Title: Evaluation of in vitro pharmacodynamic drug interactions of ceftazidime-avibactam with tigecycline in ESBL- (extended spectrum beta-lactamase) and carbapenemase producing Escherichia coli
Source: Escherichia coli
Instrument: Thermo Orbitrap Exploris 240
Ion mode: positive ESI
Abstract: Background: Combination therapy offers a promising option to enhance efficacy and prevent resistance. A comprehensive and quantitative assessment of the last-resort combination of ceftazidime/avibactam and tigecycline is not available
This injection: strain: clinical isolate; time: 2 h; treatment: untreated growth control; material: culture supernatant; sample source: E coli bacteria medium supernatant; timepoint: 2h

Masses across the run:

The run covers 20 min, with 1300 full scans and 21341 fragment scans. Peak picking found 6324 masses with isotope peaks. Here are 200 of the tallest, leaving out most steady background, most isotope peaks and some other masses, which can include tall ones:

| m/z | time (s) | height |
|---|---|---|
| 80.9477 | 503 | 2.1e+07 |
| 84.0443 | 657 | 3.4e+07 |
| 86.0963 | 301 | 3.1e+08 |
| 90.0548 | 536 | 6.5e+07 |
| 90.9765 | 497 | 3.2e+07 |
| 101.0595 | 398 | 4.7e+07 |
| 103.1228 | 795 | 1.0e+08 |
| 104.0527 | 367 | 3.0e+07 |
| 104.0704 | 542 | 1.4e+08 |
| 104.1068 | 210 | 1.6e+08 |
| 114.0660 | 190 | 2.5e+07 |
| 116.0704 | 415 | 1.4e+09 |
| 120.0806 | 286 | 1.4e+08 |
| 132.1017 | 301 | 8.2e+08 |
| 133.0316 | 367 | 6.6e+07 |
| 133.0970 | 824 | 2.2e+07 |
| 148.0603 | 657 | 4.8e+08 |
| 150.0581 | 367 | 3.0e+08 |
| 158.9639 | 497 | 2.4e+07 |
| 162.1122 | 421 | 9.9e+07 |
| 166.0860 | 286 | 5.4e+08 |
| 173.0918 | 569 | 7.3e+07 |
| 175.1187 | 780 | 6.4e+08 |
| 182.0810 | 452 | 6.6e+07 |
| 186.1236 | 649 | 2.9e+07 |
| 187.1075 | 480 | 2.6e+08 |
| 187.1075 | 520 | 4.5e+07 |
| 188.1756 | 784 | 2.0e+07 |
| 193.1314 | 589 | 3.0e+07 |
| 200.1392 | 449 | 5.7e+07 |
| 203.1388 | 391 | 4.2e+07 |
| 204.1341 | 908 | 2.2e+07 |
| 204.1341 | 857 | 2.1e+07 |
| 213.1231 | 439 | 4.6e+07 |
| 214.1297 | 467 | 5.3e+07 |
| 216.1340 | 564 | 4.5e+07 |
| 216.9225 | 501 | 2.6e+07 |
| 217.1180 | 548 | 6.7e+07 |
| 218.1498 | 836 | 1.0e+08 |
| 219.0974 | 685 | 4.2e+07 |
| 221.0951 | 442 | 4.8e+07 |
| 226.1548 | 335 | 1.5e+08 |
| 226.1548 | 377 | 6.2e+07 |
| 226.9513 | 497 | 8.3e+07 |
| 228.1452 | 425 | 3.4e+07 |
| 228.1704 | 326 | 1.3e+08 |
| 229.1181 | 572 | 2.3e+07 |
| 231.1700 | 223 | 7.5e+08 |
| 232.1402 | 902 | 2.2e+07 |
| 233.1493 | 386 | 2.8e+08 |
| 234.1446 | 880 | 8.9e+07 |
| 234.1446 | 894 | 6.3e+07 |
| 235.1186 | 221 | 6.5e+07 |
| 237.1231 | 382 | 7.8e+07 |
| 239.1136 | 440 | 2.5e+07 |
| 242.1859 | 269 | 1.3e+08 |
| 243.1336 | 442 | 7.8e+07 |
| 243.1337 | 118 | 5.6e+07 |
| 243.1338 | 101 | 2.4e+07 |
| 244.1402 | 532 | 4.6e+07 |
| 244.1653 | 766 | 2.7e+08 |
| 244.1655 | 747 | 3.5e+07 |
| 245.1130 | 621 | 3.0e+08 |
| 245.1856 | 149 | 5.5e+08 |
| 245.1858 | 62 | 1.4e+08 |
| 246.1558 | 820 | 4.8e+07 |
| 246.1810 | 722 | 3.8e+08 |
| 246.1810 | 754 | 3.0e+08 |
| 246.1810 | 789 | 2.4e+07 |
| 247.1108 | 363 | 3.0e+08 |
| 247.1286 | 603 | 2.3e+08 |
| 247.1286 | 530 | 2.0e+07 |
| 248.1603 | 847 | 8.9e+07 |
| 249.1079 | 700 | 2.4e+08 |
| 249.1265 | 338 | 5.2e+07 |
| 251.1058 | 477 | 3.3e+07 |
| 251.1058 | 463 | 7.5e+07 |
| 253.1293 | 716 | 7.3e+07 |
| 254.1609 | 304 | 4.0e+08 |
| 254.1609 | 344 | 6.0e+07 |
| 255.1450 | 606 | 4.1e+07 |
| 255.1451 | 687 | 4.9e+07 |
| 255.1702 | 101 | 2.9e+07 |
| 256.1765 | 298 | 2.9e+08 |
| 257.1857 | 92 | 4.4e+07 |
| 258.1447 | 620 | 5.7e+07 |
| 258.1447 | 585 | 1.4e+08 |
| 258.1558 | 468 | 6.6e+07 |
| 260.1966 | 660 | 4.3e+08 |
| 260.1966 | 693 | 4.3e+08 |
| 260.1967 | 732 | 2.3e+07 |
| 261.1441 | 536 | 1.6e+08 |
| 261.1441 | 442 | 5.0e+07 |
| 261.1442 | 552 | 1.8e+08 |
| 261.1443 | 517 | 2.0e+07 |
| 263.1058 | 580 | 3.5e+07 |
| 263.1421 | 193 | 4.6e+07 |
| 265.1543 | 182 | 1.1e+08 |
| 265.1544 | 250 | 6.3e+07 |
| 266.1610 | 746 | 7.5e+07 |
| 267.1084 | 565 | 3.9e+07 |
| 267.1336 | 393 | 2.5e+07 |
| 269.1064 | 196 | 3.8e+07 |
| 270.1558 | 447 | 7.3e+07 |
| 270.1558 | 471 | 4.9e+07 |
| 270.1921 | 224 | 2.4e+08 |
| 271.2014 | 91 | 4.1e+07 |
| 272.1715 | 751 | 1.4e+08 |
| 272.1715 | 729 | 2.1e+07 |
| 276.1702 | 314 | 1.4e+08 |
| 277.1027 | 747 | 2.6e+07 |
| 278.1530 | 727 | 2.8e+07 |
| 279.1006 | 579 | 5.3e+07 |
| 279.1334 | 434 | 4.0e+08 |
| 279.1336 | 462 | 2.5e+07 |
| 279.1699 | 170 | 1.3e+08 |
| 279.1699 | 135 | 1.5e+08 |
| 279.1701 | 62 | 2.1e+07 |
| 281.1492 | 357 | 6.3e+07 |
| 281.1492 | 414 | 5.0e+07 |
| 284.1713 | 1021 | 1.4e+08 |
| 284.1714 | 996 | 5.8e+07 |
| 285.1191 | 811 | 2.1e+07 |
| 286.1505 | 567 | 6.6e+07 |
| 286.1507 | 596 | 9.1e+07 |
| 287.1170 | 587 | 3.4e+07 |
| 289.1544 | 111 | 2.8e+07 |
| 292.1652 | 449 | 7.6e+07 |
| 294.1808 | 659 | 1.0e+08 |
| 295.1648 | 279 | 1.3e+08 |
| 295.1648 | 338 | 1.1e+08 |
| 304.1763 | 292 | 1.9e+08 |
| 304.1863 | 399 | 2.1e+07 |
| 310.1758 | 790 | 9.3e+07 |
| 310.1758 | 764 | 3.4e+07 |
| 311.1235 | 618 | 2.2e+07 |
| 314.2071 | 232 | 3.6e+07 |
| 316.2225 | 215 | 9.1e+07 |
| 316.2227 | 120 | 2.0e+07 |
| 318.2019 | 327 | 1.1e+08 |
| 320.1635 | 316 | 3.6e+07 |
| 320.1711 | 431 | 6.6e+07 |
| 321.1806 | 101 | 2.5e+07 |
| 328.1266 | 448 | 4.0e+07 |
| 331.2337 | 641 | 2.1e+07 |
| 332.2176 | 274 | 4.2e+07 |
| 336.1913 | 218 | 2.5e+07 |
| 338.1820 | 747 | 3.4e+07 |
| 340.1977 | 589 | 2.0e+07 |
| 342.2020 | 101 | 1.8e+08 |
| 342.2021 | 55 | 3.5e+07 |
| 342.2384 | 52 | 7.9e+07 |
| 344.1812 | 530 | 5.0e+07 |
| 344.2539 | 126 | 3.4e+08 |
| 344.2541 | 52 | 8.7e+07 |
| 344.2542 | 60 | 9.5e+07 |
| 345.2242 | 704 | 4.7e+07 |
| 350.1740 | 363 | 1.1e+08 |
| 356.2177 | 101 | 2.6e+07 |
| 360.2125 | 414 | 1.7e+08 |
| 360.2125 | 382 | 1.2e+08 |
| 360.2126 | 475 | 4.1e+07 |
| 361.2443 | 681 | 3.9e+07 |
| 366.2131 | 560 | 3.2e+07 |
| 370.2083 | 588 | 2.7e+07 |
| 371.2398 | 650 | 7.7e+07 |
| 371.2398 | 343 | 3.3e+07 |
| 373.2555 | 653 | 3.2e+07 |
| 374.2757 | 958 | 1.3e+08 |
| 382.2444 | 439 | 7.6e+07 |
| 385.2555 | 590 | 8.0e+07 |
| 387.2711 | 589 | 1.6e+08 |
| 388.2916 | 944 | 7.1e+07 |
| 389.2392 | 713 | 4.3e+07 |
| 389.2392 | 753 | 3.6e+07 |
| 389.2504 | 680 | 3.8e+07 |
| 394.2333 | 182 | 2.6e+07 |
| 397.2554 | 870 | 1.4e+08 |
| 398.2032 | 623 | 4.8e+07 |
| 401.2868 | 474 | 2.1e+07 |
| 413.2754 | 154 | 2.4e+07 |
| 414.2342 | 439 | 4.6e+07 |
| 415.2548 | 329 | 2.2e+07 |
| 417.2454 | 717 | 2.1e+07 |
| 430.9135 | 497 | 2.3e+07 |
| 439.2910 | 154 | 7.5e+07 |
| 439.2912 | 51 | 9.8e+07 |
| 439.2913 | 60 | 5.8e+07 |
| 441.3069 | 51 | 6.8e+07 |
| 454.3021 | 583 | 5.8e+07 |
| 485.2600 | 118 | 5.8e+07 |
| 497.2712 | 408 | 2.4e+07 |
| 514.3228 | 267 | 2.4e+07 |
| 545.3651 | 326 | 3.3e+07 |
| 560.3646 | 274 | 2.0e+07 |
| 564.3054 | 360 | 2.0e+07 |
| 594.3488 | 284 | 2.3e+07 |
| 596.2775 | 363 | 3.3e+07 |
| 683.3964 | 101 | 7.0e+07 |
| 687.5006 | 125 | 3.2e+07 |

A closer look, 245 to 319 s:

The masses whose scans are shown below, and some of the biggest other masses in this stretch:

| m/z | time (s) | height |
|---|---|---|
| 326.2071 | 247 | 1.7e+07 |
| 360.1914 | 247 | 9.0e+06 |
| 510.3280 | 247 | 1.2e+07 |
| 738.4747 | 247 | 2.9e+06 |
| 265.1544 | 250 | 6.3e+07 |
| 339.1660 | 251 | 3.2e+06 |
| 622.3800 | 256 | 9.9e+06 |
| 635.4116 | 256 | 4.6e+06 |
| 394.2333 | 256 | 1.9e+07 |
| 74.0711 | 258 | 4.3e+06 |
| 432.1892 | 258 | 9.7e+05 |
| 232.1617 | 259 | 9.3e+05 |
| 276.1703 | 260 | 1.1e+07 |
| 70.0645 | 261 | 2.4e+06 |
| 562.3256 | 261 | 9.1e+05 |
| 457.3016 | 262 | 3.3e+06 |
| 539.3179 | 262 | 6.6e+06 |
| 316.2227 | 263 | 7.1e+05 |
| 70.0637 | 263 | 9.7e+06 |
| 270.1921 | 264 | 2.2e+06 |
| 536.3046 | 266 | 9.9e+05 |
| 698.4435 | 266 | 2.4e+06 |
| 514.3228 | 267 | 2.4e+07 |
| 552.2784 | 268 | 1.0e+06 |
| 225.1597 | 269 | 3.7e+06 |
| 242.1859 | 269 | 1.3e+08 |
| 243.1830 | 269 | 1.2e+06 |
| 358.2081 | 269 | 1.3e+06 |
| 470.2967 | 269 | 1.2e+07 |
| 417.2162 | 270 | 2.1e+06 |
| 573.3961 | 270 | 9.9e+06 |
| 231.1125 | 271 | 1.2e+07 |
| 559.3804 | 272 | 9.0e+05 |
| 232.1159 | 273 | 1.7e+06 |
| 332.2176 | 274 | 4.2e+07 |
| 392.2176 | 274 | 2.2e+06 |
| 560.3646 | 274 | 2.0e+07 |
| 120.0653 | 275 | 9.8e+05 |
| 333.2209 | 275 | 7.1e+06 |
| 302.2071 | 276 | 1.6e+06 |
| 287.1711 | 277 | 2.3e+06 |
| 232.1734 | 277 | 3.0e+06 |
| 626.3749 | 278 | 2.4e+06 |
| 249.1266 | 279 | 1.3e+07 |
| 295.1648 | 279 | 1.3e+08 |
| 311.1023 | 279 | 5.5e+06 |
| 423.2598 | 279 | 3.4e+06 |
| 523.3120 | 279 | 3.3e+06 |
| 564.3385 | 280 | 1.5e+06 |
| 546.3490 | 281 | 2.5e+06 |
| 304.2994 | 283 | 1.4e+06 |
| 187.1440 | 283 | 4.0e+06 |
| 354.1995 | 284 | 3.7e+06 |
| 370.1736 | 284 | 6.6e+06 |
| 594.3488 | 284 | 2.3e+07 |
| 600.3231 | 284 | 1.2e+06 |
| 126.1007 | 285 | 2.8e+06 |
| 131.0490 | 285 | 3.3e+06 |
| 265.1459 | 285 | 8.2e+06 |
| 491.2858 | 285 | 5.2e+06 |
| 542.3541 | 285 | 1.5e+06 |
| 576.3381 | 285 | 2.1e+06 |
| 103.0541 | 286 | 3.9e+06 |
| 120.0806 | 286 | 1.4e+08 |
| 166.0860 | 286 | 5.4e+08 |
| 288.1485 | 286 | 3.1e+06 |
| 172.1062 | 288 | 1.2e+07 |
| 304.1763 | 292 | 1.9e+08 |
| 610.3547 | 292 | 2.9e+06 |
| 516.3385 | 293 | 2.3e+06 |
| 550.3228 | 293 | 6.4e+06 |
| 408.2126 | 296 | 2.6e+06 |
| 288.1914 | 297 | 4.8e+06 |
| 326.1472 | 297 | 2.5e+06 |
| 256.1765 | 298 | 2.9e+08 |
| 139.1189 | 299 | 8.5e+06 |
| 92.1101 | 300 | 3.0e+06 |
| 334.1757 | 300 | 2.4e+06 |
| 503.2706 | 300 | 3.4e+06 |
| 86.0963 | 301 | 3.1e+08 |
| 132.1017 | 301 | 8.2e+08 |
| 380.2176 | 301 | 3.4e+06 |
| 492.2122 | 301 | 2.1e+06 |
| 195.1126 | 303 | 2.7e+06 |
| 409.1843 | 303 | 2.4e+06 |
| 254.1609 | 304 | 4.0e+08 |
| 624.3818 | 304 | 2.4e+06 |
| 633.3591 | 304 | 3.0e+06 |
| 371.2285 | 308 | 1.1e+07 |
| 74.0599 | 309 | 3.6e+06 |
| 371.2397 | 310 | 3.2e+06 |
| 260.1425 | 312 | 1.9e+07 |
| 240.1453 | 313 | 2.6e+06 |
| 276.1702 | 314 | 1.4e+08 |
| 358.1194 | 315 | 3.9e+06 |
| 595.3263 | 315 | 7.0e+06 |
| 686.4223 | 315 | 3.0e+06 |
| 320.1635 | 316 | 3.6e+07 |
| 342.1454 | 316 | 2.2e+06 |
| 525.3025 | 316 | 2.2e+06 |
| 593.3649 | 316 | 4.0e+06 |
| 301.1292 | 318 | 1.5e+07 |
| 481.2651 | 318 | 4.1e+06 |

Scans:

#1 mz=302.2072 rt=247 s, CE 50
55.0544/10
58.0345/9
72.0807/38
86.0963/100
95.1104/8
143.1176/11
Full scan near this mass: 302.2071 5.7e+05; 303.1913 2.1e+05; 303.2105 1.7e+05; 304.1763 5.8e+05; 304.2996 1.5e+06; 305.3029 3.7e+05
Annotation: Likely formula C14H27N3O4 ([M+H]+, ion C14H28N3O4+). Estimated probability 0.99.
Peaks:
  55.0544 = C4H7+
  72.0807 = C4H10N+
  86.0963 = C5H12N+
  143.1176 = C7H15N2O+
Structure candidates for C14H27N3O4 [M+H]+, most likely first:
  Ile-Val-Ala, CCC(C)C(N)C(=O)NC(C(=O)NC(C)C(=O)O)C(C)C: 0.05
  Leu-Val-Ala, CC(C)CC(N)C(=O)NC(C(=O)NC(C)C(=O)O)C(C)C: 0.04
  Val-Ile-Ala, CCC(C)C(NC(=O)C(N)C(C)C)C(=O)NC(C)C(=O)O: 0.04
  Ala-Val-Leu, CC(C)CC(NC(=O)C(NC(=O)C(C)N)C(C)C)C(=O)O: 0.03
  not listed: 0.84

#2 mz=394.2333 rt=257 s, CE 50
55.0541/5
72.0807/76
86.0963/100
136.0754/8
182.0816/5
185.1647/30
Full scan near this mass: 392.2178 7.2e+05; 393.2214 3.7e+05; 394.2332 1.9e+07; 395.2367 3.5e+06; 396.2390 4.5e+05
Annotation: [M+H]+ of C20H31N3O5; a weak lead is Leu-Val-Tyr, CC(C)CC(N)C(=O)NC(C(=O)NC(Cc1ccc(O)cc1)C(=O)O)C(C)C or something close to it. Estimated probability 0.53.
Peaks:
  55.0541 = C4H7+
  72.0807 = C4H10N+
  86.0963 = C5H12N+
  136.0754 = C8H10NO+
  182.0816 = C9H12NO3+
  185.1647 = C10H21N2O+
Structure candidates for C20H31N3O5 [M+H]+, most likely first:
  Leu-Val-Tyr, CC(C)CC(N)C(=O)NC(C(=O)NC(Cc1ccc(O)cc1)C(=O)O)C(C)C: 0.41
  Ile-Val-Tyr, CCC(C)C(N)C(=O)NC(C(=O)NC(Cc1ccc(O)cc1)C(=O)O)C(C)C: 0.12
  not listed: 0.47

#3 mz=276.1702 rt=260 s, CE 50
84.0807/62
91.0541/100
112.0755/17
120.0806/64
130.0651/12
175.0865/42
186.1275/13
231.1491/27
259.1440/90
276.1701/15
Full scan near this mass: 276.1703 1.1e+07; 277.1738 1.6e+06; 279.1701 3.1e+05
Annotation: Ion formula C15H22N3O2+; adduct and structure open. Estimated probability 1.00.
Peaks:
  84.0807 = C5H10N+
  91.0541 = C7H7+
  112.0755 = C6H10NO+
  120.0806 = C8H10N+
  130.0651 = C9H8N+
  175.0865 = C10H11N2O+
  186.1275 = C13H16N+ (C2H6N2O2 lost)
  231.1491 = C14H19N2O+ (CH3NO lost)
  259.1440 = C15H19N2O2+ (NH3 lost)
  276.1701 = C15H22N3O2+ (precursor)

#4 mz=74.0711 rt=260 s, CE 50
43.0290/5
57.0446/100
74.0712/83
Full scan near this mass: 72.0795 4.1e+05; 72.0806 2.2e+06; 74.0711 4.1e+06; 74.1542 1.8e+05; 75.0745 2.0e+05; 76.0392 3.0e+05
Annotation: Likely formula C2H7N3 ([M+H]+, ion C2H8N3+). Estimated probability 0.99.
Peaks:
  57.0446 = C2H5N2+ (NH3 lost)
  74.0712 = C2H8N3+ (precursor)

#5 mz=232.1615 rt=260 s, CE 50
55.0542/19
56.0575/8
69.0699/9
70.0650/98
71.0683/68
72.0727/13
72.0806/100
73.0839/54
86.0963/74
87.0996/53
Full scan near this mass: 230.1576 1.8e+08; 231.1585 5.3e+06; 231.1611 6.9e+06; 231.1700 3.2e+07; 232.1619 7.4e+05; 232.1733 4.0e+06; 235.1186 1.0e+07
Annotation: Unassigned. The spectrum may be mixed.

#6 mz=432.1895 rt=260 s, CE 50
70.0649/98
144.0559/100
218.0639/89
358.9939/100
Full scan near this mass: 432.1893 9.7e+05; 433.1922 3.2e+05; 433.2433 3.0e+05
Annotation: Comes out with scan 2, and together they fit one molecule, C20H31N3O5, as [M+H]+ there and [M+K]+ here. So this ion is probably C20H31KN3O5+.
Peaks:
  70.0649 = C4H8N+
  144.0559 = C8H6N3+

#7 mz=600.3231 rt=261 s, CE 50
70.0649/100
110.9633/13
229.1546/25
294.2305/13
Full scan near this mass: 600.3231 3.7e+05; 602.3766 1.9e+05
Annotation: Best ion formula, uncertain: C27H46N5O10+. This scan alone may not settle the call. Estimated probability 0.71.
Peaks:
  70.0649 = C4H8N+
  229.1546 = C11H21N2O3+
  294.2305 = C17H30N2O2+•

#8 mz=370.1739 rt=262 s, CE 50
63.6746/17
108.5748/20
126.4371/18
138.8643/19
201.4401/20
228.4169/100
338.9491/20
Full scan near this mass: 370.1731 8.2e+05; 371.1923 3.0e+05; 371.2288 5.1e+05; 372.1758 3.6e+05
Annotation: Best ion formula, uncertain: C15H29KN3O5+. This ion alone may not settle the call. Much of the strong signal is not assigned to this ion.

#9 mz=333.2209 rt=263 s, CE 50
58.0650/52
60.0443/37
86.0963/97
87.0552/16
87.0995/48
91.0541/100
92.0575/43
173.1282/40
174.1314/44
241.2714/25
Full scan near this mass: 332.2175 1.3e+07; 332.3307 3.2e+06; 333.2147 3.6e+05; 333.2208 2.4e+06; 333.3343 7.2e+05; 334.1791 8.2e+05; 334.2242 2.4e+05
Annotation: Likely formula C15H29N3O5 ([M+H]+, ion C15H30N3O5+). The selected precursor is its M+1 isotope peak. Estimated probability 0.93.

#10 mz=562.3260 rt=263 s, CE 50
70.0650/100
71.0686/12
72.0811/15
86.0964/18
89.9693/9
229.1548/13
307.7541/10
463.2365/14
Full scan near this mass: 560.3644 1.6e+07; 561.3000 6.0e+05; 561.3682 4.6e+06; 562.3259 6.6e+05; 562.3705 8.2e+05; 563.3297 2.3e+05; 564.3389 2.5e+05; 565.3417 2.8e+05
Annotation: By mass alone: 86.0964 C5H12N+, 72.0811 C4H10N+, 70.0650 C4H8N+. The spectrum may be mixed.

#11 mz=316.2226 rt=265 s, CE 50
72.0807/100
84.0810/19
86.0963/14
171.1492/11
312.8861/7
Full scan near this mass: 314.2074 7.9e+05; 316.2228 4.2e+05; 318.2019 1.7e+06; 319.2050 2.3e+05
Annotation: Likely formula C15H29N3O4 ([M+H]+, ion C15H30N3O4+). Estimated probability 0.83.
Peaks:
  72.0807 = C4H10N+
  84.0810 = C5H10N+
  86.0963 = C5H12N+
  171.1492 = C9H19N2O+
Structure candidates for C15H29N3O4 [M+H]+, most likely first:
  CC(C)C(N)C(=O)NC(C(=O)NC(C(=O)O)C(C)C)C(C)C: 0.44
  CCC(NC(=O)C(N)C(C)C)C(=O)NC(C(=O)O)C(C)CC (in silico): 0.05
  not listed: 0.51

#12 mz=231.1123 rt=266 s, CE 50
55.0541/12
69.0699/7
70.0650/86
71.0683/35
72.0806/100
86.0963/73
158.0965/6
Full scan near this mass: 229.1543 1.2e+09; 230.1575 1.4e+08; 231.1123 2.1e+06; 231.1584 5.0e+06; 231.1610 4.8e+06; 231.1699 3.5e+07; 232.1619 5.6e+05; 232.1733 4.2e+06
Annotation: Likely Tetrahydroharman-3-carboxylic acid, CC1NC(C(=O)O)Cc2c1[nH]c1ccccc21 (C13H14N2O2, [M+H]+). Estimated probability 0.83. The spectrum may be mixed.
Peaks:
  55.0541 = C4H7+
  69.0699 = C5H9+
  70.0650 = C4H8N+
  72.0806 = C4H10N+
  158.0965 = C11H12N+ (C2H3NO2 lost)
Structure candidates for C13H14N2O2 [M+H]+, most likely first:
  Tetrahydroharman-3-carboxylic acid, CC1NC(C(=O)O)Cc2c1[nH]c1ccccc21: 0.83
  not listed: 0.17

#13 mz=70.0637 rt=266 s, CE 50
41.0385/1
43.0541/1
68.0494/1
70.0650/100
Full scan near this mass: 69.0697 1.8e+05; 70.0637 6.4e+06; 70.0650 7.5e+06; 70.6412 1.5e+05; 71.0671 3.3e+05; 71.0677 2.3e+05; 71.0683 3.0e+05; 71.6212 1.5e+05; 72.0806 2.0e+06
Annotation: Best ion formula, uncertain: C4H8N+. Estimated probability 0.88.
Peaks:
  41.0385 = C3H5+ (CH3N lost)
  43.0541 = C3H7+ (HCN lost)
  70.0650 = C4H8N+ (precursor)

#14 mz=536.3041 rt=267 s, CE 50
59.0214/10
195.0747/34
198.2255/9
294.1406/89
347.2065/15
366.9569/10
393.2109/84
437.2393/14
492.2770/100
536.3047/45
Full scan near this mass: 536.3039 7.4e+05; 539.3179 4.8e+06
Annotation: Likely formula C24H43N5O7 ([M+Na]+, ion C24H43N5NaO7+). Estimated probability 0.94. Class: Polypeptides.
Peaks:
  294.1406 = C9H20N5O6+
  347.2065 = C17H31O7+
  393.2109 = C17H30N4NaO5+
  437.2393 = C21H33N4O6+
  536.3047 = C24H43N5NaO7+ (precursor)
Structure candidates for C24H43N5O7 [M+Na]+, most likely first:
  CC(C)C(N)C(=O)N1CCCC1C(=O)NC(C(=O)NC(C(=O)NC(C(=O)O)C(C)C)C(C)C)C(C)O (in silico): 0.08
  CC(C)C(NC(=O)C(NC(=O)C(NC(=O)C(NC(=O)C1CCCN1)C(C)O)C(C)C)C(C)C)C(=O)O (in silico): 0.08
  not listed: 0.84

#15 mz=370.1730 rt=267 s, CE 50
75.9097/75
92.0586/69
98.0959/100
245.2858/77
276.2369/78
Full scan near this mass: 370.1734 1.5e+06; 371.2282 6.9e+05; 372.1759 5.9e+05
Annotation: Best ion formula, uncertain: C15H29KN3O5+. This ion alone may not settle the call. Much of the strong signal is not assigned to this ion.

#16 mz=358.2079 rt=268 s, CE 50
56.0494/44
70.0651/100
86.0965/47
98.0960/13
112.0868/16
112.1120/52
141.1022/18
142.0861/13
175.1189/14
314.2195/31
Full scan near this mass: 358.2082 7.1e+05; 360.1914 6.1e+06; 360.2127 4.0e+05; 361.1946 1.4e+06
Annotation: Likely formula C15H27N5O5 ([M+H]+, ion C15H28N5O5+). Estimated probability 0.80.
Peaks:
  56.0494 = C3H6N+
  70.0651 = C4H8N+
  86.0965 = C5H12N+
  98.0960 = C6H12N+
  112.0868 = C5H10N3+
  112.1120 = C7H14N+
  141.1022 = C7H13N2O+
  142.0861 = C7H12NO2+
  175.1189 = C6H15N4O2+

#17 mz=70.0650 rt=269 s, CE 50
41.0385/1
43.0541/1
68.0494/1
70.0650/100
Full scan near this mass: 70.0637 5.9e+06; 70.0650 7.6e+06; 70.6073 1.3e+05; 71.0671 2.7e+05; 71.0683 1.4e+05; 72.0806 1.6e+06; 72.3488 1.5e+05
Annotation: Ion formula C4H8N+; adduct and structure open. May be an in-source fragment. Estimated probability 0.99.
Peaks:
  41.0385 = C3H5+ (CH3N lost)
  43.0541 = C3H7+ (HCN lost)
  70.0650 = C4H8N+ (precursor)

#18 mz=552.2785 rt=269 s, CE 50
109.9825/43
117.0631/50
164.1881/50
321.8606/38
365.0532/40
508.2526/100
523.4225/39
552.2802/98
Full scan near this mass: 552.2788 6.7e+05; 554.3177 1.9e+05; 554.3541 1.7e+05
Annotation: Comes out with scan 14, and together they fit one molecule, C24H43N5O7, as [M+Na]+ there and [M+K]+ here. So this ion is probably C24H43KN5O7+.

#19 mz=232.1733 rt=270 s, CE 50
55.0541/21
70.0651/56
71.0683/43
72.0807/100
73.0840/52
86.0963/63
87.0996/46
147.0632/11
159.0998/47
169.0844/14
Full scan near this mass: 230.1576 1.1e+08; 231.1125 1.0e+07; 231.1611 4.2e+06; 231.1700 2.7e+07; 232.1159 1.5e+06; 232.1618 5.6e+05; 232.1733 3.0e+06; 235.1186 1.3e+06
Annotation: [M+H]+ of C11H22N2O3; a weak lead is ValylIsoleucine, CCC(C)C(NC(=O)C(N)C(C)C)C(=O)O or something close to it. The selected precursor is its M+1 isotope peak. Estimated probability 0.51.

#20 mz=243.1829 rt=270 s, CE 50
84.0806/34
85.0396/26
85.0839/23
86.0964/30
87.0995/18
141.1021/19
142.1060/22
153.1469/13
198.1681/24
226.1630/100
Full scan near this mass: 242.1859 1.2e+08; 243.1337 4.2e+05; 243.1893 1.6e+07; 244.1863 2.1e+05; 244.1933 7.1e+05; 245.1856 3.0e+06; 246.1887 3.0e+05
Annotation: By mass alone: 141.1021 C7H13N2O+, 86.0964 C5H12N+, 85.0396 C3H5N2O+, 84.0806 C5H10N+. The spectrum may be mixed.

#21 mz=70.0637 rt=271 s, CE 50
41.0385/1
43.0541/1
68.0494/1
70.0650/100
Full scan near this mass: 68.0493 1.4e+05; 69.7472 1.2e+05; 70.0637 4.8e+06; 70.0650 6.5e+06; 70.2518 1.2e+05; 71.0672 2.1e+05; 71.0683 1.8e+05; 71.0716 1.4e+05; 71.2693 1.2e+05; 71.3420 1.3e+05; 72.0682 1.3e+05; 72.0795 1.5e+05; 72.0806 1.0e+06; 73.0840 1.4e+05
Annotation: Best ion formula, uncertain: C4H8N+. Estimated probability 0.88.
Peaks:
  41.0385 = C3H5+ (CH3N lost)
  43.0541 = C3H7+ (HCN lost)
  70.0650 = C4H8N+ (precursor)

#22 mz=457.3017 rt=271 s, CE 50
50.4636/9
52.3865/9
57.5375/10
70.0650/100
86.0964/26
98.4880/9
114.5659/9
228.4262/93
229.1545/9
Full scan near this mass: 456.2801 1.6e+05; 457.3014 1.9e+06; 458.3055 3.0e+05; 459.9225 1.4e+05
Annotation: Best ion formula, uncertain: C22H41N4O6+. Estimated probability 0.73.
Peaks:
  70.0650 = C4H8N+
  86.0964 = C5H12N+
  229.1545 = C11H21N2O3+
Structure candidates for C11H20N2O3 [2M+H]+, most likely first:
  Pro-ile, CCC(C)C(NC(=O)C1CCCN1)C(=O)O: 0.12
  Leucylproline, CC(C)CC(N)C(=O)N1CCCC1C(=O)O: 0.03
  not listed: 0.85

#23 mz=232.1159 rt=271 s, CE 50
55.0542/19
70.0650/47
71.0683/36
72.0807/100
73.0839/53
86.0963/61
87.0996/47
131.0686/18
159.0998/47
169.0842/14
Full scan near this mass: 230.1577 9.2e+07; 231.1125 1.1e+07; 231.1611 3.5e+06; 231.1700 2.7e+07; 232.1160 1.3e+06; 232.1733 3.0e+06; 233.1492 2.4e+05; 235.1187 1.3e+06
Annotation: Ion formula C13H15N2O2+; adduct and structure open. The selected precursor is its M+1 isotope peak. The spectrum may be mixed.

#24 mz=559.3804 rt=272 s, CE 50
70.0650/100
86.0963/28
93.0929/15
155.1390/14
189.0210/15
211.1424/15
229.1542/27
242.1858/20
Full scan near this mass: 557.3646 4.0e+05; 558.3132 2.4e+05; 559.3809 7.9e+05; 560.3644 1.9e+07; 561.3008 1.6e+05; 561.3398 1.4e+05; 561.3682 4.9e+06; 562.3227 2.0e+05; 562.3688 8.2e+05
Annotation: Likely formula C26H47N5O7 ([M+NH4]+, ion C26H51N6O7+). Estimated probability 0.74.
Peaks:
  70.0650 = C4H8N+
  86.0963 = C5H12N+
  211.1424 = C9H17N5O+•
  229.1542 = C11H21N2O3+
  242.1858 = C12H24N3O2+

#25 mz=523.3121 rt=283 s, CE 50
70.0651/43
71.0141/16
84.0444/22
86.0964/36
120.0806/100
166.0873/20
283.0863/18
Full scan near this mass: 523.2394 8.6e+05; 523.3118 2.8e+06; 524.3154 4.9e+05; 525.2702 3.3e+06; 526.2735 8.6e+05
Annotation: By mass alone: 120.0806 C8H10N+, 86.0964 C5H12N+, 84.0444 C4H6NO+, 70.0651 C4H8N+.

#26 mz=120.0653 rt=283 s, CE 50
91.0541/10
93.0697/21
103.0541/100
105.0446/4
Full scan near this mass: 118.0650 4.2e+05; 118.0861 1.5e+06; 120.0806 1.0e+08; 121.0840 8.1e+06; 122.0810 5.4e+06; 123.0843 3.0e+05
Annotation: Ion formula C4H10NO3+; adduct and structure open. This scan alone may not settle the call. The spectrum may be mixed.

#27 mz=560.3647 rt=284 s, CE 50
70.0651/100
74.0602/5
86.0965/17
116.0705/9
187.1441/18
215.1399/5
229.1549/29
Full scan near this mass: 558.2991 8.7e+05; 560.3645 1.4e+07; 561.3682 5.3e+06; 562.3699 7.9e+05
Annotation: Best ion formula, uncertain: C26H50N5O8+. This ion alone may not settle the call. Estimated probability 0.53.
Peaks:
  70.0651 = C4H8N+
  74.0602 = C3H8NO+
  86.0965 = C5H12N+
  116.0705 = C5H10NO2+
  187.1441 = C9H19N2O2+
  229.1549 = C11H21N2O3+

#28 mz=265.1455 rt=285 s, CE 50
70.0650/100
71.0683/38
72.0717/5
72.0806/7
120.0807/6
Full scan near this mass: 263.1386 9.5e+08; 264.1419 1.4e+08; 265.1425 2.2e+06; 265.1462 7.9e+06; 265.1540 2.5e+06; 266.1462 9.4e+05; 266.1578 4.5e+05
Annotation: Best ion formula, uncertain: C14H19N2O3+. The selected precursor is its M+2 isotope peak. Estimated probability 0.71.

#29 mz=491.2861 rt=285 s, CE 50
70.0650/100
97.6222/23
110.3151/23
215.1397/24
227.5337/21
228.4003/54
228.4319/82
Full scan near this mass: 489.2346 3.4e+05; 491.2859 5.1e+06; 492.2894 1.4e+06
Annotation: Ion formula C25H39N4O6+; adduct and structure open. This scan alone may not settle the call. Much of the strong signal is not assigned to this ion.

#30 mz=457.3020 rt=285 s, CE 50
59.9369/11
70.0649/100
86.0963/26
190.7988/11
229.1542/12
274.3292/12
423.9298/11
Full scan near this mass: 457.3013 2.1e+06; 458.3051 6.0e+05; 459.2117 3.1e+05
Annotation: Best ion formula, uncertain: C22H41N4O6+. Estimated probability 0.73.
Peaks:
  70.0649 = C4H8N+
  86.0963 = C5H12N+
  229.1542 = C11H21N2O3+
Structure candidates for C11H20N2O3 [2M+H]+, most likely first:
  Pro-ile, CCC(C)C(NC(=O)C1CCCN1)C(=O)O: 0.12
  Leucylproline, CC(C)CC(N)C(=O)N1CCCC1C(=O)O: 0.03
  not listed: 0.85

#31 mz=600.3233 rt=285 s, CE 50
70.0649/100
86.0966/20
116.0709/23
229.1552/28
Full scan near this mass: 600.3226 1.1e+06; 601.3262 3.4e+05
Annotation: Best ion formula, uncertain: C27H46N5O10+. Estimated probability 0.72.
Peaks:
  70.0649 = C4H8N+
  86.0966 = C5H12N+
  116.0709 = C5H10NO2+
  229.1552 = C11H21N2O3+

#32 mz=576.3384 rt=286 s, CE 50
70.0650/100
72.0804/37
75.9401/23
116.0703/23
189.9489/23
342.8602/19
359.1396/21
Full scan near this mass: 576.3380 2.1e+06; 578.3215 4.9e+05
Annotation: Likely formula C29H45N5O7 ([M+H]+, ion C29H46N5O7+). This scan alone may not settle the call. Estimated probability 0.75.
Peaks:
  70.0650 = C4H8N+
  72.0804 = C4H10N+
  116.0703 = C5H10NO2+

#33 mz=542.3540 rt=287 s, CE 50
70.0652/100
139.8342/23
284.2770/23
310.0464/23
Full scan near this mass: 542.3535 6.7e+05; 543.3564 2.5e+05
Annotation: Likely formula C26H47N5O7 ([M+H]+, ion C26H48N5O7+). This scan alone may not settle the call. Estimated probability 0.82.
Peaks:
  70.0652 = C4H8N+

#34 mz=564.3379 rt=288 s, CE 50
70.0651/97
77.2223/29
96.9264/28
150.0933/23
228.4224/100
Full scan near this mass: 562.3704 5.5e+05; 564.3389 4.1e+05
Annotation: Best ion formula, uncertain: C26H47N5NaO7+. This ion alone may not settle the call. Much of the strong signal is not assigned to this ion.

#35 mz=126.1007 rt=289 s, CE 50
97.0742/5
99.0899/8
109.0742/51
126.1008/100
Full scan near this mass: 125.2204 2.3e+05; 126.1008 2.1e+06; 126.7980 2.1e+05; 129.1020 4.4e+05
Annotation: Mass differences fit NH3 to 109.0742, HCN to 99.0899.

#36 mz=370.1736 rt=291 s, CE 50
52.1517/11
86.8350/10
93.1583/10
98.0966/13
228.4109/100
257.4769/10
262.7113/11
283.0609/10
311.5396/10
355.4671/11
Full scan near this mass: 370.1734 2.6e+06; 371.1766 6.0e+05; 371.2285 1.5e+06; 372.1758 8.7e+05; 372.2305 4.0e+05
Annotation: Ion formula C15H29KN3O5+; adduct and structure open. This ion alone may not settle the call. Much of the strong signal is not assigned to this ion.

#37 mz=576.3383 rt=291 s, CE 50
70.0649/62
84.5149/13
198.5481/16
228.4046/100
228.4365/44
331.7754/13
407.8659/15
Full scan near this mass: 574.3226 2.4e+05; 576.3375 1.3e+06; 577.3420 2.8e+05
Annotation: Best ion formula, uncertain: C29H46N5O7+. This scan alone may not settle the call. Much of the strong signal is not assigned to this ion.

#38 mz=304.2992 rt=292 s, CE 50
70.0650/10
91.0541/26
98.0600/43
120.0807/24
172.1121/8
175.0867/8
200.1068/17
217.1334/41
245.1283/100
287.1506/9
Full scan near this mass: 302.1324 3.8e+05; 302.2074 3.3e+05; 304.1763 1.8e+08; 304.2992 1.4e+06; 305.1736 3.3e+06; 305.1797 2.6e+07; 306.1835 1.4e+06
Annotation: Best ion formula, uncertain: C21H38N+. Much of the strong signal is not assigned to this ion. The spectrum may be mixed.

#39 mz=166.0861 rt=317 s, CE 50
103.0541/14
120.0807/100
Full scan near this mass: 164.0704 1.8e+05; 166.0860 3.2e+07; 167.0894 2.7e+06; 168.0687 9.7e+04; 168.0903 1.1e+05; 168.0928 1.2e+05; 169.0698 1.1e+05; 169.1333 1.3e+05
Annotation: C9H11NO2, seen as [M+H]+. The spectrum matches Phenylalanine, NC(Cc1ccccc1)C(=O)O (MSI level 2). Stereochemistry is not determined.
Peaks:
  103.0541 = C8H7+ (CH5NO2 lost)
  120.0807 = C8H10N+ (CH2O2 lost)

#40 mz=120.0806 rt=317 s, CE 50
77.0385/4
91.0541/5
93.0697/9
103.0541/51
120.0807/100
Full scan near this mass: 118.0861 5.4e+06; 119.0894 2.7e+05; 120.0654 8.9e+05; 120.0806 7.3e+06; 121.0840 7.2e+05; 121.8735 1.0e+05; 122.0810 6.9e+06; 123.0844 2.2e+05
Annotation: Elutes with scan 39, which has this ion among its fragments, so it may be a piece formed before the scan. Without that clue: Ion formula C8H10N+; adduct and structure open. May be an in-source fragment. Estimated probability 1.00.
Peaks:
  77.0385 = C6H5+ (C2H5N lost)
  91.0541 = C7H7+ (CH3N lost)
  93.0697 = C7H9+ (HCN lost)
  103.0541 = C8H7+ (NH3 lost)
  120.0807 = C8H10N+ (precursor)

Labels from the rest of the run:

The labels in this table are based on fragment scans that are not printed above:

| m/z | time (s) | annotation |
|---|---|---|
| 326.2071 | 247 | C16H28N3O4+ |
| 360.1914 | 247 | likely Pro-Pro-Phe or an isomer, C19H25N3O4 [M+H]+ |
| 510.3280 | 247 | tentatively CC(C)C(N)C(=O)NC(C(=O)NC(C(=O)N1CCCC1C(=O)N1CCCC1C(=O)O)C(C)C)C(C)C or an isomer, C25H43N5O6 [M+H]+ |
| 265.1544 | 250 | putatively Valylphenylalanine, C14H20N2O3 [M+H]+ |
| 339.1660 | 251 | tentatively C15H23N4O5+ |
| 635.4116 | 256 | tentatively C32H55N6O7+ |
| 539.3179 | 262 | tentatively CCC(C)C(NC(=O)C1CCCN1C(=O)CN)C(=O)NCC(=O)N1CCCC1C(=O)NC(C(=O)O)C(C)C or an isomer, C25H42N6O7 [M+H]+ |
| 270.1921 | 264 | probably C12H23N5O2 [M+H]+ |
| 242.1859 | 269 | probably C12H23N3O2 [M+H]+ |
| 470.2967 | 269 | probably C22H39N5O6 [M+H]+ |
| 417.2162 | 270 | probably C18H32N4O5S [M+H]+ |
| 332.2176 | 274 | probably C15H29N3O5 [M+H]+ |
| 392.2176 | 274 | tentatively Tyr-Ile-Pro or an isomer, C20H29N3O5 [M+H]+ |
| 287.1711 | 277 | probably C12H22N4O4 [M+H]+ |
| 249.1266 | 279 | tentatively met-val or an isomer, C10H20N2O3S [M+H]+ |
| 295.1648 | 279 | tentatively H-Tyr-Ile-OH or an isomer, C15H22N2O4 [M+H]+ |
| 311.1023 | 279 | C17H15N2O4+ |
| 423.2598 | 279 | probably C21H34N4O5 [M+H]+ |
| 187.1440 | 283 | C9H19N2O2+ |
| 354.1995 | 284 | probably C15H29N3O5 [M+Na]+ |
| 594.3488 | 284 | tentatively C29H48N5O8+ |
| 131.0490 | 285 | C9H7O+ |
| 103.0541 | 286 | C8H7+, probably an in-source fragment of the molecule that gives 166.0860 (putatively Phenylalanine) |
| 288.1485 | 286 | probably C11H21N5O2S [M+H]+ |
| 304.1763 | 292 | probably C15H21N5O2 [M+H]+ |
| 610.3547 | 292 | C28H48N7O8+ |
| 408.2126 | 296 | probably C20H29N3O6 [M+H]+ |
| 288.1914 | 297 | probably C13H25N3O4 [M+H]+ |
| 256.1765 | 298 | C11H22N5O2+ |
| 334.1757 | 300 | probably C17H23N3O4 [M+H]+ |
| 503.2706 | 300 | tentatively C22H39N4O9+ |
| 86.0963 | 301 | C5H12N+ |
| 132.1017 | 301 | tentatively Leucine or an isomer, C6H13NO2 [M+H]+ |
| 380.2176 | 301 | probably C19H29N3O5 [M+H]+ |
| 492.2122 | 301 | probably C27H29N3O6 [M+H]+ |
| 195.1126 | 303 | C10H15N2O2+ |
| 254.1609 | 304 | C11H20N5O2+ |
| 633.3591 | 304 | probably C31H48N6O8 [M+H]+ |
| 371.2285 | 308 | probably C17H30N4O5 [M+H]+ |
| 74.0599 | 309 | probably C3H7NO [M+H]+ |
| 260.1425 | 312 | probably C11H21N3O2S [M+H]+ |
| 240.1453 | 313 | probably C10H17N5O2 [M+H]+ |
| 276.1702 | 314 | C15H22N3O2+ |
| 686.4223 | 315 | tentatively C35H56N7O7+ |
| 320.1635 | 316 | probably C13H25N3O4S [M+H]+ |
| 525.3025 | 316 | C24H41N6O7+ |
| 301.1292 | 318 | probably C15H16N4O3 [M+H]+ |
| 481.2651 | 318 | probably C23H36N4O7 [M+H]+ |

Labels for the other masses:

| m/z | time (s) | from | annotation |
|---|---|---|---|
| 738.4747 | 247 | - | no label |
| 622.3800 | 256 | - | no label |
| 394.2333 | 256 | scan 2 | tentatively Leu-Val-Tyr or an isomer, C20H31N3O5 [M+H]+ |
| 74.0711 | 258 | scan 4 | probably C2H7N3 [M+H]+ |
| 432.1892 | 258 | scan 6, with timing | probably [M+K]+ of the molecule that gives 394.2333 (tentatively Leu-Val-Tyr or an isomer) |
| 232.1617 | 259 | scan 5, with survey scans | probably an isotope peak of 229.1543 |
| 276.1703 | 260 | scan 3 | C15H22N3O2+ |
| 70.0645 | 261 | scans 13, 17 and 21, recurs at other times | tentatively C4H8N+ (perhaps background, or a peak's tail) |
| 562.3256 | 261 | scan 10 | no label |
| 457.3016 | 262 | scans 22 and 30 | tentatively C22H41N4O6+ |
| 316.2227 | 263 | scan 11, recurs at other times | probably C15H29N3O4 [M+H]+ (perhaps background, or a peak's tail) |
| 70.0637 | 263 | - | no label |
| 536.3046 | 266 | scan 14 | probably C24H43N5O7 [M+Na]+ |
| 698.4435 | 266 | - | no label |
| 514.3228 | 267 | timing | probably [M+H]+ of the molecule that gives 536.3046 (C24H43N5O7) |
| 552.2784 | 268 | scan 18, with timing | probably [M+K]+ of the molecule that gives 536.3046 (C24H43N5O7) |
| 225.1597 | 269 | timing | probably [M+H-NH3]+ of the molecule that gives 242.1859 (C12H23N3O2) |
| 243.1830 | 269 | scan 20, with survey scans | probably an isotope peak of 242.1859 |
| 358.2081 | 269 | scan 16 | probably C15H27N5O5 [M+H]+ |
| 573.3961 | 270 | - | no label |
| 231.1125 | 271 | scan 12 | likely Tetrahydroharman-3-carboxylic acid, C13H14N2O2 [M+H]+ (the spectrum may be mixed) |
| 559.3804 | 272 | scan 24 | probably C26H47N5O7 [M+NH4]+ |
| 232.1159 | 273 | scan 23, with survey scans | probably an isotope peak of 231.1125 |
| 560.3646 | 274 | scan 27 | tentatively C26H50N5O8+ |
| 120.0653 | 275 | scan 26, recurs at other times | probably C4H10NO3+ (the spectrum may be mixed) (perhaps background, or a peak's tail) |
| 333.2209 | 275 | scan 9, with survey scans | probably an isotope peak of 332.2176 |
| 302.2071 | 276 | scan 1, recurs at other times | probably C14H27N3O4 [M+H]+ (perhaps background, or a peak's tail) |
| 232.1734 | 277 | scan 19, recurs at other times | perhaps an isotope peak of C11H23N2O3+ (perhaps background, or a peak's tail) |
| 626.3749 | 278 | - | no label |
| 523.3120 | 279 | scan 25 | no label |
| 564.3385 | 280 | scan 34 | tentatively C26H47N5NaO7+ (the spectrum may be mixed) |
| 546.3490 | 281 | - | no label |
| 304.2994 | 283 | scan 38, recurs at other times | tentatively C21H38N+ (the spectrum may be mixed) (perhaps background, or a peak's tail) |
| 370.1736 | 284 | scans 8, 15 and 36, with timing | probably [M+K]+ of the molecule that gives 354.1995 (C15H29N3O5) |
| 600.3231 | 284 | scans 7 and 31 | tentatively C27H46N5O10+ |
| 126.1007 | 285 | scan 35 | no label |
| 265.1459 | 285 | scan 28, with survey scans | probably an isotope peak of 263.1387 |
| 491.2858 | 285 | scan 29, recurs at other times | probably C25H39N4O6+ (the spectrum may be mixed) (perhaps background, or a peak's tail) |
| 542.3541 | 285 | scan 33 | probably C26H47N5O7 [M+H]+ |
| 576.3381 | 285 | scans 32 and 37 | probably C29H45N5O7 [M+H]+ |
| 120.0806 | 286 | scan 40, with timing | C8H10N+, probably an in-source fragment of the molecule that gives 166.0860 (putatively Phenylalanine) |
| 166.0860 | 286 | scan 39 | putatively Phenylalanine, C9H11NO2 [M+H]+ |
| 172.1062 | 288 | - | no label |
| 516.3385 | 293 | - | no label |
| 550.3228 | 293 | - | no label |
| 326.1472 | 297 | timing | probably [M+K]+ of the molecule that gives 288.1914 (C13H25N3O4) |
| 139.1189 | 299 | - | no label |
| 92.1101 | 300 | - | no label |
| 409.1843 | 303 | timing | probably [M+K]+ of the molecule that gives 371.2285 (C17H30N4O5) |
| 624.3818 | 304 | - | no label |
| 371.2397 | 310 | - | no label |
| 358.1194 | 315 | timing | probably [M+K]+ of the molecule that gives 320.1635 (C13H25N3O4S) |
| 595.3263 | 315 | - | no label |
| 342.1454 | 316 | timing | probably [M+Na]+ of the molecule that gives 320.1635 (C13H25N3O4S) |
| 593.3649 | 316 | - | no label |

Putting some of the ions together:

- At 256 s, 2 masses probably come from one molecule, tentatively Leu-Val-Tyr or an isomer (C20H31N3O5): 394.2333 [M+H]+ and 432.1892 [M+K]+.
- At 266 s, 3 masses probably come from one molecule, C24H43N5O7: 536.3046 [M+Na]+, 514.3228 [M+H]+ and 552.2784 [M+K]+.
- At 269 s, 2 masses probably come from one molecule, C12H23N3O2: 242.1859 [M+H]+ and 225.1597 [M+H-NH3]+.
- At 284 s, 2 masses probably come from one molecule, C15H29N3O5: 354.1995 [M+Na]+ and 370.1736 [M+K]+.
- At 286 s, 3 masses probably come from one molecule, putatively Phenylalanine (C9H11NO2): 166.0860 [M+H]+, 103.0541 fragment and 120.0806 fragment.
- At 297 s, 2 masses probably come from one molecule, C13H25N3O4: 288.1914 [M+H]+ and 326.1472 [M+K]+.
- At 308 s, 2 masses probably come from one molecule, C17H30N4O5: 371.2285 [M+H]+ and 409.1843 [M+K]+.
- At 316 s, 3 masses probably come from one molecule, C13H25N3O4S: 320.1635 [M+H]+, 342.1454 [M+Na]+ and 358.1194 [M+K]+.